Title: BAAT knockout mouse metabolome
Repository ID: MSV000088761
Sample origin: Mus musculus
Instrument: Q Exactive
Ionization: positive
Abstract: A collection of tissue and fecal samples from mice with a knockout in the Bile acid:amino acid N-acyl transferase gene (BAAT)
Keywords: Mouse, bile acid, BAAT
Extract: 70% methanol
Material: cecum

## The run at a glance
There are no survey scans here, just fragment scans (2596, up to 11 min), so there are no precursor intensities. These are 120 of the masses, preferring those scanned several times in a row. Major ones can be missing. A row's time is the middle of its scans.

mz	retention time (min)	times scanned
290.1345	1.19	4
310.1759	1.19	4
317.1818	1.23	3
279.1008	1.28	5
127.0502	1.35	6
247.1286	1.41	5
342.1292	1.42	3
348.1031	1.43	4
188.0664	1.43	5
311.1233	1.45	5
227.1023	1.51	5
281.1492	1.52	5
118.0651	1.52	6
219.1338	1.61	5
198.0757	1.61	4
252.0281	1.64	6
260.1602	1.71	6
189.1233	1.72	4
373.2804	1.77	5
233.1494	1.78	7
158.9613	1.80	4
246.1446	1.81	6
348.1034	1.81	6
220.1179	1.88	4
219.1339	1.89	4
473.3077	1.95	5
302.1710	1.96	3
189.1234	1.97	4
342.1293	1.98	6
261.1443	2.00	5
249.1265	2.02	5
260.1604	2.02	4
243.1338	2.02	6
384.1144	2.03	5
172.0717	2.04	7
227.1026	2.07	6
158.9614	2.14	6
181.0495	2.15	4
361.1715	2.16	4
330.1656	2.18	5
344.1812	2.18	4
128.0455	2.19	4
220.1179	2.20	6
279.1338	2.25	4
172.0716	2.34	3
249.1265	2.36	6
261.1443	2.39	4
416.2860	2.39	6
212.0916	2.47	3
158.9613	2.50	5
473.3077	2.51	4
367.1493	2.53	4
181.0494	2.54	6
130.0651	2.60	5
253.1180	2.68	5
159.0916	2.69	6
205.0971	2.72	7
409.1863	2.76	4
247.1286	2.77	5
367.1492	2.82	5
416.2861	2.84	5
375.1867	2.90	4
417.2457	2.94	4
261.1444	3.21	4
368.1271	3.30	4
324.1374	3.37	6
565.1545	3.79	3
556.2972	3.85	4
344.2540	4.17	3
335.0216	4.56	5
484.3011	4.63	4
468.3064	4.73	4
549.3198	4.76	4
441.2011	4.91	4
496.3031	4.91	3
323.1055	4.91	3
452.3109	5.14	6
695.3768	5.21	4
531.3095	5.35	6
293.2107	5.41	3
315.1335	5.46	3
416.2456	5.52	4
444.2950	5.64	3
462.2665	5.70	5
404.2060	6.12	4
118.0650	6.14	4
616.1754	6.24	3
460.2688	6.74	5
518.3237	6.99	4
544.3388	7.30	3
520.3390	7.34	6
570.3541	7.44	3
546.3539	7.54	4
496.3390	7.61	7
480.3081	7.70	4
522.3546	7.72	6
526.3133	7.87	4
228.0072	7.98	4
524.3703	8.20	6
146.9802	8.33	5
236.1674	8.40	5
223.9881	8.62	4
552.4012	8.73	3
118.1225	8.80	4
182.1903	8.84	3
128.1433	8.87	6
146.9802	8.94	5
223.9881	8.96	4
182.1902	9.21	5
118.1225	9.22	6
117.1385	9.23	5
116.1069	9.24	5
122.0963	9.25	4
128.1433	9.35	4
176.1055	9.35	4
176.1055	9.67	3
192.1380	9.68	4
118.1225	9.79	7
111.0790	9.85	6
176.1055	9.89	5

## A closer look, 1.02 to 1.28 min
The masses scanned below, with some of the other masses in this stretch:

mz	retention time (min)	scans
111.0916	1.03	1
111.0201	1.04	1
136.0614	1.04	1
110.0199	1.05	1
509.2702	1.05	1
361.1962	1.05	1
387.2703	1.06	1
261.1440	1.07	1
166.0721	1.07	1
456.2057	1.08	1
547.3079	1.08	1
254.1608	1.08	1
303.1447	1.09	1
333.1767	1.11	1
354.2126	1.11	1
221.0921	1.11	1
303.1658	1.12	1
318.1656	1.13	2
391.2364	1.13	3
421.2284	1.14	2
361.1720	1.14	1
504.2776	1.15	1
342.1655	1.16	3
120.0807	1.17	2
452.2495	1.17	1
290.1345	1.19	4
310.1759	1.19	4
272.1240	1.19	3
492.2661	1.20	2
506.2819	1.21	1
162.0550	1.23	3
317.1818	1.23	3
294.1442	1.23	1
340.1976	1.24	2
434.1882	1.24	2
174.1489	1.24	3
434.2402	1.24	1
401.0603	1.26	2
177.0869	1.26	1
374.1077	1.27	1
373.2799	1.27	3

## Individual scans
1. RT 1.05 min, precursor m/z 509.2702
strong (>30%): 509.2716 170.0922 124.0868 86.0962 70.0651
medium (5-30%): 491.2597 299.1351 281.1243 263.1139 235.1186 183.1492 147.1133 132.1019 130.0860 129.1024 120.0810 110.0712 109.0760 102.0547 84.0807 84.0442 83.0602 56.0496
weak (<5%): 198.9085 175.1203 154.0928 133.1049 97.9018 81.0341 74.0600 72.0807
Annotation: Likely formula C23H36N6O7 ([M+H]+, ion C23H37N6O7+). Likely class: Polypeptides.
Peak formulas, by exact mass: m/z 509.2716 C23H37N6O7+ (precursor); m/z 491.2597 C23H35N6O6+ (H2O lost); m/z 299.1351 C12H19N4O5+; m/z 281.1243 C12H17N4O4+; m/z 263.1139 C12H15N4O3+; m/z 235.1186 C11H15N4O2+; m/z 183.1492 C10H19N2O+; m/z 170.0922 C7H12N3O2+; m/z 147.1133 C6H15N2O2+; m/z 132.1019 C6H14NO2+; m/z 130.0860 C6H12NO2+; m/z 129.1024 C6H13N2O+; m/z 124.0868 C6H10N3+; m/z 120.0810 C8H10N+; m/z 110.0712 C5H8N3+; m/z 109.0760 C6H9N2+; m/z 102.0547 C4H8NO2+; m/z 86.0962 C5H12N+; m/z 84.0807 C5H10N+; m/z 84.0442 C4H6NO+; m/z 83.0602 C4H7N2+; m/z 81.0341 C5H5O+; m/z 74.0600 C3H8NO+; m/z 72.0807 C4H10N+; m/z 70.0651 C4H8N+; m/z 56.0496 C3H6N+
Ranked candidates for C23H36N6O7 [M+H]+: 0.16 CCC(C)C(NC(=O)C1CCCN1)C(=O)NC(CCC(=O)O)C(=O)NC(Cc1cn(C)cn1)C(=O)O (in silico); 0.05 CC(C)CC(NC(=O)C1CCCN1)C(=O)NC(CCC(=O)O)C(=O)NC(Cc1cn(C)cn1)C(=O)O (in silico); 0.79 other

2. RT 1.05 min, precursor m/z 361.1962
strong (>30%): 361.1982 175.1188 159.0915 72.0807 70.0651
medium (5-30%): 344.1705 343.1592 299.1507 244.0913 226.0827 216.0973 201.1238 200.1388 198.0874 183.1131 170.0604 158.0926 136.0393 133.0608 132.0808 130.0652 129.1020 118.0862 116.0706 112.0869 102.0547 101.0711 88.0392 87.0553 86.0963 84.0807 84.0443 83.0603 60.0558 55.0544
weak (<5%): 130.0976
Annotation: [M+H]+ of C17H24N6O3; a weak lead is tryptophylarginine, NC(N)=NCCCC(NC(=O)C(N)Cc1c[nH]c2ccccc12)C(=O)O or something close to it. Likely class: Carboxylic acids and derivatives.
Peak formulas, by exact mass: m/z 361.1982 C17H25N6O3+ (precursor); m/z 344.1705 C17H22N5O3+ (NH3 lost); m/z 299.1507 C16H19N4O2+ (CH6N2O lost); m/z 216.0973 C6H12N6O3+•; m/z 201.1238 C9H17N2O3+; m/z 200.1388 C9H18N3O2+; m/z 198.0874 C8H12N3O3+; m/z 183.1131 C9H15N2O2+; m/z 175.1188 C6H15N4O2+; m/z 170.0604 C11H8NO+; m/z 159.0915 C10H11N2+; m/z 158.0926 C6H12N3O2+; m/z 136.0393 C7H6NO2+; m/z 133.0608 C4H9N2O3+; m/z 132.0808 C9H10N+; m/z 130.0976 C5H12N3O+; m/z 130.0652 C9H8N+; m/z 129.1020 C6H13N2O+; m/z 118.0862 C5H12NO2+; m/z 116.0706 C5H10NO2+; m/z 112.0869 C5H10N3+; m/z 102.0547 C4H8NO2+; m/z 101.0711 C4H9N2O+; m/z 88.0392 C3H6NO2+; m/z 87.0553 C3H7N2O+; m/z 86.0963 C5H12N+; m/z 84.0807 C5H10N+; m/z 84.0443 C4H6NO+; m/z 83.0603 C4H7N2+; m/z 72.0807 C4H10N+; m/z 70.0651 C4H8N+; m/z 55.0544 C4H7+

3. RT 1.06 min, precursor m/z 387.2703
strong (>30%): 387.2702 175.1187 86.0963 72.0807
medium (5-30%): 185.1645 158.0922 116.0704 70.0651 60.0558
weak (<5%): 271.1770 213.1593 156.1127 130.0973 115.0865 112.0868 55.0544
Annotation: [M+H]+ of C17H34N6O4; a weak lead is VIR, CCC(C)C(NC(=O)C(N)C(C)C)C(=O)NC(CCCN=C(N)N)C(=O)O or something close to it. Likely class: Polypeptides.
Peak formulas, by exact mass: m/z 387.2702 C17H35N6O4+ (precursor); m/z 271.1770 C12H23N4O3+; m/z 213.1593 C11H21N2O2+; m/z 185.1645 C10H21N2O+; m/z 175.1187 C6H15N4O2+; m/z 158.0922 C6H12N3O2+; m/z 156.1127 C7H14N3O+; m/z 130.0973 C5H12N3O+; m/z 116.0704 C5H10NO2+; m/z 115.0865 C5H11N2O+; m/z 112.0868 C5H10N3+; m/z 86.0963 C5H12N+; m/z 72.0807 C4H10N+; m/z 70.0651 C4H8N+; m/z 55.0544 C4H7+
Ranked candidates for C17H34N6O4 [M+H]+: 0.18 VIR, CCC(C)C(NC(=O)C(N)C(C)C)C(=O)NC(CCCN=C(N)N)C(=O)O; 0.10 valylleucylarginine, CC(C)CC(NC(=O)C(N)C(C)C)C(=O)NC(CCCN=C(N)N)C(=O)O; 0.72 other

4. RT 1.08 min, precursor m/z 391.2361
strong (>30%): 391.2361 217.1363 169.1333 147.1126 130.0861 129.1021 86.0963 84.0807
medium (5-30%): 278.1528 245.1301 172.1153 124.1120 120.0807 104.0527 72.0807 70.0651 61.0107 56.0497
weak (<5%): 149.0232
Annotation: Likely formula C17H34N4O4S ([M+H]+, ion C17H35N4O4S+). Likely class: Polypeptides.
Peak formulas, by exact mass: m/z 391.2361 C17H35N4O4S+ (precursor); m/z 278.1528 C11H24N3O3S+; m/z 217.1363 C10H21N2OS+; m/z 172.1153 C9H18NS+; m/z 169.1333 C9H17N2O+; m/z 149.0232 C8H5O3+; m/z 147.1126 C6H15N2O2+; m/z 130.0861 C6H12NO2+; m/z 129.1021 C6H13N2O+; m/z 124.1120 C8H14N+; m/z 120.0807 C8H10N+; m/z 104.0527 C4H10NS+; m/z 86.0963 C5H12N+; m/z 84.0807 C5H10N+; m/z 72.0807 C4H10N+; m/z 70.0651 C4H8N+; m/z 61.0107 C2H5S+; m/z 56.0497 C3H6N+
Ranked candidates for C17H34N4O4S [M+H]+: 0.15 Leu-Met-Lys, CSCCC(NC(=O)C(N)CC(C)C)C(=O)NC(CCCCN)C(=O)O; 0.06 isoleucylmethionyllysine, CCC(C)C(N)C(=O)NC(CCSC)C(=O)NC(CCCCN)C(=O)O; 0.79 other

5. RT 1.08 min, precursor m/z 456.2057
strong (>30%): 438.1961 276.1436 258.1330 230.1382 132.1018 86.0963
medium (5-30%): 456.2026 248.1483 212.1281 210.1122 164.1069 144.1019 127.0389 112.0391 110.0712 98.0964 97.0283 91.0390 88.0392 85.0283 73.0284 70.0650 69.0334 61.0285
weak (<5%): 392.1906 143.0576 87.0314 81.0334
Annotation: Likely formula C18H33NO12 ([M+H]+, ion C18H34NO12+).
Peak formulas, by exact mass: m/z 456.2026 C18H34NO12+ (precursor); m/z 438.1961 C18H32NO11+ (H2O lost); m/z 392.1906 C17H30NO9+ (CH2O2 + H2O lost); m/z 276.1436 C12H22NO6+; m/z 258.1330 C12H20NO5+; m/z 248.1483 C11H22NO5+; m/z 230.1382 C11H20NO4+; m/z 212.1281 C11H18NO3+; m/z 210.1122 C11H16NO3+; m/z 164.1069 C10H14NO+; m/z 144.1019 C7H14NO2+; m/z 132.1018 C6H14NO2+; m/z 127.0389 C6H7O3+; m/z 112.0391 C5H6NO2+; m/z 98.0964 C6H12N+; m/z 97.0283 C5H5O2+; m/z 91.0390 C3H7O3+; m/z 88.0392 C3H6NO2+; m/z 86.0963 C5H12N+; m/z 85.0283 C4H5O2+; m/z 81.0334 C5H5O+; m/z 73.0284 C3H5O2+; m/z 70.0650 C4H8N+; m/z 69.0334 C4H5O+; m/z 61.0285 C2H5O2+

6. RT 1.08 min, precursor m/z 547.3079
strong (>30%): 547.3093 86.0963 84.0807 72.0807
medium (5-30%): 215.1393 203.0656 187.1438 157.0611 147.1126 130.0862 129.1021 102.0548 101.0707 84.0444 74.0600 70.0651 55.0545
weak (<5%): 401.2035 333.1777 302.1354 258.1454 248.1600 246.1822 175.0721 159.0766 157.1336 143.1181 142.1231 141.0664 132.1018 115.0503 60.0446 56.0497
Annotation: Candidate ion formulas, none certain: C23H43N6O9+, score 0.51. If right, neutral C23H42N6O9, [M+H]+. Assuming C23H43N6O9+: fragment formulas: 401.2035 C17H29N4O7+, 258.1454 C11H20N3O4+, 248.1600 C10H22N3O4+, 215.1393 C10H19N2O3+, 203.0656 C7H11N2O5+, 187.1438 C9H19N2O2+, 159.0766 C6H11N2O3+, 157.1336 C8H17N2O+, 157.0611 C6H9N2O3+, 147.1126 C6H15N2O2+, 143.1181 C7H15N2O+, 142.1231 C8H16NO+, 141.0664 C6H9N2O2+, 132.1018 C6H14NO2+, 130.0862 C6H12NO2+, 129.1021 C6H13N2O+, 115.0503 C4H7N2O2+, 102.0548 C4H8NO2+, 101.0707 C4H9N2O+, 86.0963 C5H12N+, 84.0807 C5H10N+, 84.0444 C4H6NO+, 74.0600 C3H8NO+, 72.0807 C4H10N+, 70.0651 C4H8N+, 60.0446 C2H6NO+, 56.0497 C3H6N+, 55.0545 C4H7+.

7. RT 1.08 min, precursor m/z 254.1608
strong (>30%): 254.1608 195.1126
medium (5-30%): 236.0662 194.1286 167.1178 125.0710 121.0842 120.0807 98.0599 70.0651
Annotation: [M+H]+ of C11H19N5O2; a weak lead is Verpacamide A, NC(N)=NCCCC1NC(=O)C2CCCN2C1=O or something close to it. Likely class: Carboxylic acids and derivatives.
Peak formulas, by exact mass: m/z 254.1608 C11H20N5O2+ (precursor); m/z 195.1126 C10H15N2O2+ (CH5N3 lost); m/z 194.1286 C10H16N3O+ (CH4N2O lost); m/z 167.1178 C9H15N2O+ (C2H5N3O lost); m/z 125.0710 C6H9N2O+; m/z 120.0807 C8H10N+; m/z 98.0599 C5H8NO+; m/z 70.0651 C4H8N+

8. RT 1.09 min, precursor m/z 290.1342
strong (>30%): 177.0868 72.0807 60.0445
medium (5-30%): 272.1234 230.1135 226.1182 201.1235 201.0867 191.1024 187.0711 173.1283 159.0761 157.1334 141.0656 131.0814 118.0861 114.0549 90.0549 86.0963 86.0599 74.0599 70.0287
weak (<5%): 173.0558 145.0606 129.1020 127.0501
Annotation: Likely formula C11H19N3O6 ([M+H]+, ion C11H20N3O6+). Likely class: Polypeptides.
Peak formulas, by exact mass: m/z 272.1234 C11H18N3O5+ (H2O lost); m/z 230.1135 C9H16N3O4+ (C2H4O2 lost); m/z 226.1182 C10H16N3O3+ (CH2O2 + H2O lost); m/z 201.1235 C9H17N2O3+ (C2H3NO3 lost); m/z 201.0867 C8H13N2O4+ (C3H7NO2 lost); m/z 191.1024 C7H15N2O4+ (C4H5NO2 lost); m/z 187.0711 C7H11N2O4+; m/z 177.0868 C6H13N2O4+; m/z 173.1283 C8H17N2O2+; m/z 173.0558 C6H9N2O4+; m/z 159.0761 C6H11N2O3+; m/z 157.1334 C8H17N2O+; m/z 145.0606 C5H9N2O3+; m/z 141.0656 C6H9N2O2+; m/z 131.0814 C5H11N2O2+; m/z 129.1020 C6H13N2O+; m/z 127.0501 C5H7N2O2+; m/z 118.0861 C5H12NO2+; m/z 114.0549 C5H8NO2+; m/z 90.0549 C3H8NO2+; m/z 86.0963 C5H12N+; m/z 86.0599 C4H8NO+; m/z 74.0599 C3H8NO+; m/z 72.0807 C4H10N+; m/z 70.0287 C3H4NO+; m/z 60.0445 C2H6NO+
Ranked candidates for C11H19N3O6 [M+H]+: 0.22 CC(=O)NC(C)C(=O)NC(CO)C(=O)NC(C)C(=O)O (in silico); 0.78 other

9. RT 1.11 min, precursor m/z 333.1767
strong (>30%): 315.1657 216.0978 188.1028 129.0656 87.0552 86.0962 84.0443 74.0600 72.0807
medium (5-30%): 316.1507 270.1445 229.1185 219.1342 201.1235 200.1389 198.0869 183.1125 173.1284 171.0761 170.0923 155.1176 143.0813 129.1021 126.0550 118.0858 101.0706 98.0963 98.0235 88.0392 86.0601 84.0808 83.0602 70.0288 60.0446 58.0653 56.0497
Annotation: Likely formula C13H24N4O6 ([M+H]+, ion C13H25N4O6+).
Peak formulas, by exact mass: m/z 316.1507 C13H22N3O6+ (NH3 lost); m/z 315.1657 C13H23N4O5+ (H2O lost); m/z 270.1445 C12H20N3O4+ (CH5NO2 lost); m/z 229.1185 C10H17N2O4+; m/z 219.1342 C9H19N2O4+; m/z 216.0978 C8H14N3O4+; m/z 201.1235 C9H17N2O3+; m/z 200.1389 C9H18N3O2+; m/z 198.0869 C8H12N3O3+; m/z 188.1028 C7H14N3O3+; m/z 183.1125 C9H15N2O2+; m/z 173.1284 C8H17N2O2+; m/z 171.0761 C7H11N2O3+; m/z 170.0923 C7H12N3O2+; m/z 155.1176 C8H15N2O+; m/z 143.0813 C6H11N2O2+; m/z 129.1021 C6H13N2O+; m/z 129.0656 C5H9N2O2+; m/z 126.0550 C6H8NO2+; m/z 118.0858 C5H12NO2+; m/z 101.0706 C4H9N2O+; m/z 98.0963 C6H12N+; m/z 98.0235 C4H4NO2+; m/z 88.0392 C3H6NO2+; m/z 87.0552 C3H7N2O+; m/z 86.0962 C5H12N+; m/z 86.0601 C4H8NO+; m/z 84.0808 C5H10N+; m/z 84.0443 C4H6NO+; m/z 83.0602 C4H7N2+; m/z 74.0600 C3H8NO+; m/z 72.0807 C4H10N+; m/z 70.0288 C3H4NO+; m/z 60.0446 C2H6NO+; m/z 58.0653 C3H8N+; m/z 56.0497 C3H6N+

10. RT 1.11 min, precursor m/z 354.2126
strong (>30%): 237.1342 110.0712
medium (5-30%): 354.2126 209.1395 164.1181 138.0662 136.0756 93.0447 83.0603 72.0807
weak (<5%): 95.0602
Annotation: [M+H]+ of C16H27N5O4; a weak lead is CC(C)C(NC(=O)C(NC(=O)C(N)Cc1cnc[nH]1)C(C)C)C(=O)O or something close to it.
Peak formulas, by exact mass: m/z 354.2126 C16H28N5O4+ (precursor); m/z 237.1342 C11H17N4O2+; m/z 209.1395 C10H17N4O+; m/z 164.1181 C9H14N3+; m/z 138.0662 C6H8N3O+; m/z 136.0756 C8H10NO+; m/z 110.0712 C5H8N3+; m/z 95.0602 C5H7N2+; m/z 93.0447 C5H5N2+; m/z 83.0603 C4H7N2+; m/z 72.0807 C4H10N+

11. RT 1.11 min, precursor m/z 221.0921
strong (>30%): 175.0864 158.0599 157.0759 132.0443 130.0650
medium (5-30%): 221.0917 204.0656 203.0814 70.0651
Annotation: Likely formula C11H12N2O3 ([M+H]+, ion C11H13N2O3+). Likely class: Indoles and derivatives.
Peak formulas, by exact mass: m/z 221.0917 C11H13N2O3+ (precursor); m/z 204.0656 C11H10NO3+ (NH3 lost); m/z 203.0814 C11H11N2O2+ (H2O lost); m/z 175.0864 C10H11N2O+ (CH2O2 lost); m/z 158.0599 C10H8NO+ (CH5NO2 lost); m/z 157.0759 C10H9N2+ (CH2O2 + H2O lost); m/z 132.0443 C8H6NO+ (C3H7NO2 lost); m/z 130.0650 C9H8N+ (C2H5NO3 lost); m/z 70.0651 C4H8N+
Ranked candidates for C11H12N2O3 [M+H]+: 0.58 Oxindolylalanine, NC(CC1C(=O)Nc2ccccc21)C(=O)O; 0.04 O=C(O)C1CC2c3ccccc3NOC2N1; 0.04 2-(3-amino-2-oxo-3,4-dihydro-1H-quinolin-4-yl)acetic acid, NC1C(=O)Nc2ccccc2C1CC(=O)O; 0.03 O=C(O)C1CC2(O)c3ccccc3NC2N1; 0.31 other

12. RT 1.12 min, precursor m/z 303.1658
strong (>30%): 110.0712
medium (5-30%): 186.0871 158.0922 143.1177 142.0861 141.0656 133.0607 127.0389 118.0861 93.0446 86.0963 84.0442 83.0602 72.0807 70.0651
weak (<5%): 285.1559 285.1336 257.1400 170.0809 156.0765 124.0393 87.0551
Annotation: Likely formula C12H22N4O5 ([M+H]+, ion C12H23N4O5+).
Peak formulas, by exact mass: m/z 285.1559 C12H21N4O4+ (H2O lost); m/z 186.0871 C7H12N3O3+; m/z 170.0809 C8H12NO3+; m/z 158.0922 C6H12N3O2+; m/z 156.0765 C6H10N3O2+; m/z 143.1177 C7H15N2O+; m/z 142.0861 C7H12NO2+; m/z 141.0656 C6H9N2O2+; m/z 133.0607 C4H9N2O3+; m/z 127.0389 C6H7O3+; m/z 124.0393 C6H6NO2+; m/z 118.0861 C5H12NO2+; m/z 110.0712 C5H8N3+; m/z 93.0446 C5H5N2+; m/z 87.0551 C3H7N2O+; m/z 86.0963 C5H12N+; m/z 84.0442 C4H6NO+; m/z 83.0602 C4H7N2+; m/z 72.0807 C4H10N+; m/z 70.0651 C4H8N+

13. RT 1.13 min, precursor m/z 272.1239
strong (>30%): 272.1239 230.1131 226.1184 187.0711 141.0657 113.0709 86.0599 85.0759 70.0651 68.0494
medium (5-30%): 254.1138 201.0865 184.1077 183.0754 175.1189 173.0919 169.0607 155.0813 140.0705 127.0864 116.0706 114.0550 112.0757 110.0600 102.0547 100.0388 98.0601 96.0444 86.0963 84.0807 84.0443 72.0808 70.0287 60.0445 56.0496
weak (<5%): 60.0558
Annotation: Appears at about the same time as scan 8, and together they fit one molecule, C11H19N3O6, as [M+H]+ there and [M+H-H2O]+ here. That would make the ion C11H18N3O5+.
Peak formulas, by exact mass: m/z 272.1239 C11H18N3O5+ (precursor); m/z 254.1138 C11H16N3O4+ (H2O lost); m/z 230.1131 C9H16N3O4+ (C2H2O lost); m/z 226.1184 C10H16N3O3+ (CH2O2 lost); m/z 201.0865 C8H13N2O4+ (C3H5NO lost); m/z 187.0711 C7H11N2O4+ (C4H7NO lost); m/z 184.1077 C8H14N3O2+ (C3H4O3 lost); m/z 183.0754 C8H11N2O3+ (C3H7NO2 lost); m/z 173.0919 C7H13N2O3+ (C4H5NO2 lost); m/z 169.0607 C7H9N2O3+; m/z 155.0813 C7H11N2O2+; m/z 141.0657 C6H9N2O2+; m/z 140.0705 C7H10NO2+; m/z 127.0864 C6H11N2O+; m/z 116.0706 C5H10NO2+; m/z 114.0550 C5H8NO2+; m/z 113.0709 C5H9N2O+; m/z 112.0757 C6H10NO+; m/z 110.0600 C6H8NO+; m/z 102.0547 C4H8NO2+; m/z 100.0388 C4H6NO2+; m/z 98.0601 C5H8NO+; m/z 96.0444 C5H6NO+; m/z 86.0963 C5H12N+; m/z 86.0599 C4H8NO+; m/z 85.0759 C4H9N2+; m/z 84.0807 C5H10N+; m/z 84.0443 C4H6NO+; m/z 72.0808 C4H10N+; m/z 70.0651 C4H8N+; m/z 70.0287 C3H4NO+; m/z 68.0494 C4H6N+; m/z 60.0445 C2H6NO+; m/z 56.0496 C3H6N+

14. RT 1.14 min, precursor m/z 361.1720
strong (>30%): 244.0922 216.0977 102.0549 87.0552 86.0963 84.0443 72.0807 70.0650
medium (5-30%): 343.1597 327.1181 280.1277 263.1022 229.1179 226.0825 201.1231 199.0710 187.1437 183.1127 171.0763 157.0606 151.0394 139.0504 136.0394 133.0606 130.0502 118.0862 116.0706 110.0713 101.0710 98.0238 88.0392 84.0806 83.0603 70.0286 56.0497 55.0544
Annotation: [M+H]+ of C14H24N4O7; a weak lead is Asp-Gln-Val, CC(C)C(NC(=O)C(CCC(N)=O)NC(=O)C(N)CC(=O)O)C(=O)O or something close to it.
Peak formulas, by exact mass: m/z 343.1597 C14H23N4O6+ (H2O lost); m/z 263.1022 C13H15N2O4+; m/z 244.0922 C9H14N3O5+; m/z 229.1179 C10H17N2O4+; m/z 226.0825 C9H12N3O4+; m/z 216.0977 C8H14N3O4+; m/z 201.1231 C9H17N2O3+; m/z 199.0710 C8H11N2O4+; m/z 187.1437 C9H19N2O2+; m/z 183.1127 C9H15N2O2+; m/z 171.0763 C7H11N2O3+; m/z 157.0606 C6H9N2O3+; m/z 151.0394 C8H7O3+; m/z 139.0504 C6H7N2O2+; m/z 136.0394 C7H6NO2+; m/z 133.0606 C4H9N2O3+; m/z 130.0502 C5H8NO3+; m/z 118.0862 C5H12NO2+; m/z 116.0706 C5H10NO2+; m/z 110.0713 C5H8N3+; m/z 102.0549 C4H8NO2+; m/z 101.0710 C4H9N2O+; m/z 98.0238 C4H4NO2+; m/z 88.0392 C3H6NO2+; m/z 87.0552 C3H7N2O+; m/z 86.0963 C5H12N+; m/z 84.0806 C5H10N+; m/z 84.0443 C4H6NO+; m/z 83.0603 C4H7N2+; m/z 72.0807 C4H10N+; m/z 70.0650 C4H8N+; m/z 70.0286 C3H4NO+; m/z 56.0497 C3H6N+; m/z 55.0544 C4H7+

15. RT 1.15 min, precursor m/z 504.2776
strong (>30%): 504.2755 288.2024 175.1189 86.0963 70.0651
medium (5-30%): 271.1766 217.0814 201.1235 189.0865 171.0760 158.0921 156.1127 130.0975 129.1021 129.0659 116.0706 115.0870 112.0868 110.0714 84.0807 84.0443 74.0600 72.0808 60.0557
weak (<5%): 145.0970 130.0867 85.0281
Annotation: Formula only (level 4): ion C26H36F2N5O3+; adduct uncertain.
Peak formulas, by exact mass: m/z 504.2755 C26H36F2N5O3+ (precursor); m/z 288.2024 C12H26N5O3+; m/z 271.1766 C12H23N4O3+; m/z 217.0814 C14H11F2+; m/z 201.1235 C9H17N2O3+; m/z 175.1189 C6H15N4O2+; m/z 171.0760 C7H11N2O3+; m/z 158.0921 C6H12N3O2+; m/z 156.1127 C7H14N3O+; m/z 145.0970 C6H13N2O2+; m/z 130.0975 C5H12N3O+; m/z 130.0867 C6H12NO2+; m/z 129.1021 C6H13N2O+; m/z 129.0659 C5H9N2O2+; m/z 116.0706 C5H10NO2+; m/z 115.0870 C5H11N2O+; m/z 112.0868 C5H10N3+; m/z 86.0963 C5H12N+; m/z 85.0281 C4H5O2+; m/z 84.0807 C5H10N+; m/z 84.0443 C4H6NO+; m/z 74.0600 C3H8NO+; m/z 72.0808 C4H10N+; m/z 70.0651 C4H8N+

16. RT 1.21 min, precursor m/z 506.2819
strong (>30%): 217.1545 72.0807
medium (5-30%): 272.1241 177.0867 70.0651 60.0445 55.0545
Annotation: Small ions: 72.0807 C4H10N+, 70.0651 C4H8N+, 60.0445 C2H6NO+, 55.0545 C4H7+.

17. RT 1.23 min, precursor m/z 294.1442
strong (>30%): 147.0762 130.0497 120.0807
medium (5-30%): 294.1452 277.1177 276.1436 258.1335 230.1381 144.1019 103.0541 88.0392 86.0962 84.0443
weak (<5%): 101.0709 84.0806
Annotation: [M+H]+ of C14H19N3O4; a weak lead is Phe-Gln, NC(=O)CCC(NC(=O)C(N)Cc1ccccc1)C(=O)O or something close to it. Likely class: Carboxylic acids and derivatives.
Peak formulas, by exact mass: m/z 294.1452 C14H20N3O4+ (precursor); m/z 277.1177 C14H17N2O4+ (NH3 lost); m/z 147.0762 C5H11N2O3+; m/z 144.1019 C7H14NO2+; m/z 130.0497 C5H8NO3+; m/z 120.0807 C8H10N+; m/z 103.0541 C8H7+; m/z 101.0709 C4H9N2O+; m/z 88.0392 C3H6NO2+; m/z 86.0962 C5H12N+; m/z 84.0806 C5H10N+; m/z 84.0443 C4H6NO+

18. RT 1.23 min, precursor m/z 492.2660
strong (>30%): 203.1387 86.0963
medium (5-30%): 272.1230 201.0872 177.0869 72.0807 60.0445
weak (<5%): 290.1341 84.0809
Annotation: Small ions: 86.0963 C5H12N+, 72.0807 C4H10N+, 60.0445 C2H6NO+.

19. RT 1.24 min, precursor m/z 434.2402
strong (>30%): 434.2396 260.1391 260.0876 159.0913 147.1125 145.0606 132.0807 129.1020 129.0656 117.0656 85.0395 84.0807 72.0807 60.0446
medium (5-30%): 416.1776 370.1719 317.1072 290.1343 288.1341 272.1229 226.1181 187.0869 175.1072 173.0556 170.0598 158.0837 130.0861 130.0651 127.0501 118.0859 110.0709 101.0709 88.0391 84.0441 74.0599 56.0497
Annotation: Small ions: 173.0556 C6H9N2O4+, 159.0913 C10H11N2+, 147.1125 C6H15N2O2+, 145.0606 C5H9N2O3+, 132.0807 C9H10N+, 130.0861 C6H12NO2+, 130.0651 C9H8N+, 129.1020 C6H13N2O+, 129.0656 C5H9N2O2+, 127.0501 C5H7N2O2+, 118.0859 C5H12NO2+, 117.0656 C4H9N2O2+, 110.0709 C5H8N3+, 101.0709 C4H9N2O+, 88.0391 C3H6NO2+, 85.0395 C3H5N2O+, 84.0807 C5H10N+, 84.0441 C4H6NO+, 74.0599 C3H8NO+, 72.0807 C4H10N+, 60.0446 C2H6NO+, 56.0497 C3H6N+. Candidate ion formulas, none certain: C19H37N3O6P+, score 0.18.

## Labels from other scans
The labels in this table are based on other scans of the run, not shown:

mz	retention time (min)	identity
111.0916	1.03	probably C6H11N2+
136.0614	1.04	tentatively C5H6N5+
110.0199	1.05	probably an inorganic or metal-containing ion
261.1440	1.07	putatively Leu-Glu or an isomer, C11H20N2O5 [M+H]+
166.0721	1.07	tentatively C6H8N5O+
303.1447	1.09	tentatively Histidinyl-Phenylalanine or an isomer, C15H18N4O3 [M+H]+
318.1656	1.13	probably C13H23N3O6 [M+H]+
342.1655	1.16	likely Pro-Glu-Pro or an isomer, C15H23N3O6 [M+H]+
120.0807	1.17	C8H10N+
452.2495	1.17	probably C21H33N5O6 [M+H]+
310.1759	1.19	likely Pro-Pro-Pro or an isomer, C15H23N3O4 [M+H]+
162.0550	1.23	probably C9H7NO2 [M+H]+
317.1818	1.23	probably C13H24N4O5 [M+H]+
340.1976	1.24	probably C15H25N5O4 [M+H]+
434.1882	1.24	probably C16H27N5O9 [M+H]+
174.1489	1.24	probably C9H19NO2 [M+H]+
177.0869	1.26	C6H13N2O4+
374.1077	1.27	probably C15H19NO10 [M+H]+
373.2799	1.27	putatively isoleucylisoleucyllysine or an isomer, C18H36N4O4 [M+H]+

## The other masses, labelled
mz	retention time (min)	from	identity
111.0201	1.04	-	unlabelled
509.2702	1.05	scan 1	probably C23H36N6O7 [M+H]+
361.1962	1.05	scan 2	tentatively tryptophylarginine or an isomer, C17H24N6O3 [M+H]+
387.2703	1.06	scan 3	tentatively VIR or an isomer, C17H34N6O4 [M+H]+
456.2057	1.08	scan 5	probably C18H33NO12 [M+H]+
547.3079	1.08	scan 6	unlabelled
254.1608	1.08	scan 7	tentatively Verpacamide A or an isomer, C11H19N5O2 [M+H]+
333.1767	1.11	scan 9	probably C13H24N4O6 [M+H]+
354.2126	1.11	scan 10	tentatively CC(C)C(NC(=O)C(NC(=O)C(N)Cc1cnc[nH]1)C(C)C)C(=O)O or an isomer, C16H27N5O4 [M+H]+
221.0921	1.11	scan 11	probably C11H12N2O3 [M+H]+
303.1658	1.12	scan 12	probably C12H22N4O5 [M+H]+
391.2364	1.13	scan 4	probably C17H34N4O4S [M+H]+
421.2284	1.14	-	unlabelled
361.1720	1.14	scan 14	tentatively Asp-Gln-Val or an isomer, C14H24N4O7 [M+H]+
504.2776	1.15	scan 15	C26H36F2N5O3+
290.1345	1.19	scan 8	probably C11H19N3O6 [M+H]+
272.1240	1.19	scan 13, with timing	probably [M+H-H2O]+ of the molecule that gives 290.1345 (C11H19N3O6)
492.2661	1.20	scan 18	unlabelled
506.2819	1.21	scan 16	unlabelled
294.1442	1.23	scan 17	tentatively Phe-Gln or an isomer, C14H19N3O4 [M+H]+
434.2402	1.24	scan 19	unlabelled
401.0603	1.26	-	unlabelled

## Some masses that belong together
- At 1.19 min, 2 masses probably come from one molecule, C11H19N3O6: 290.1345 [M+H]+ and 272.1240 [M+H-H2O]+.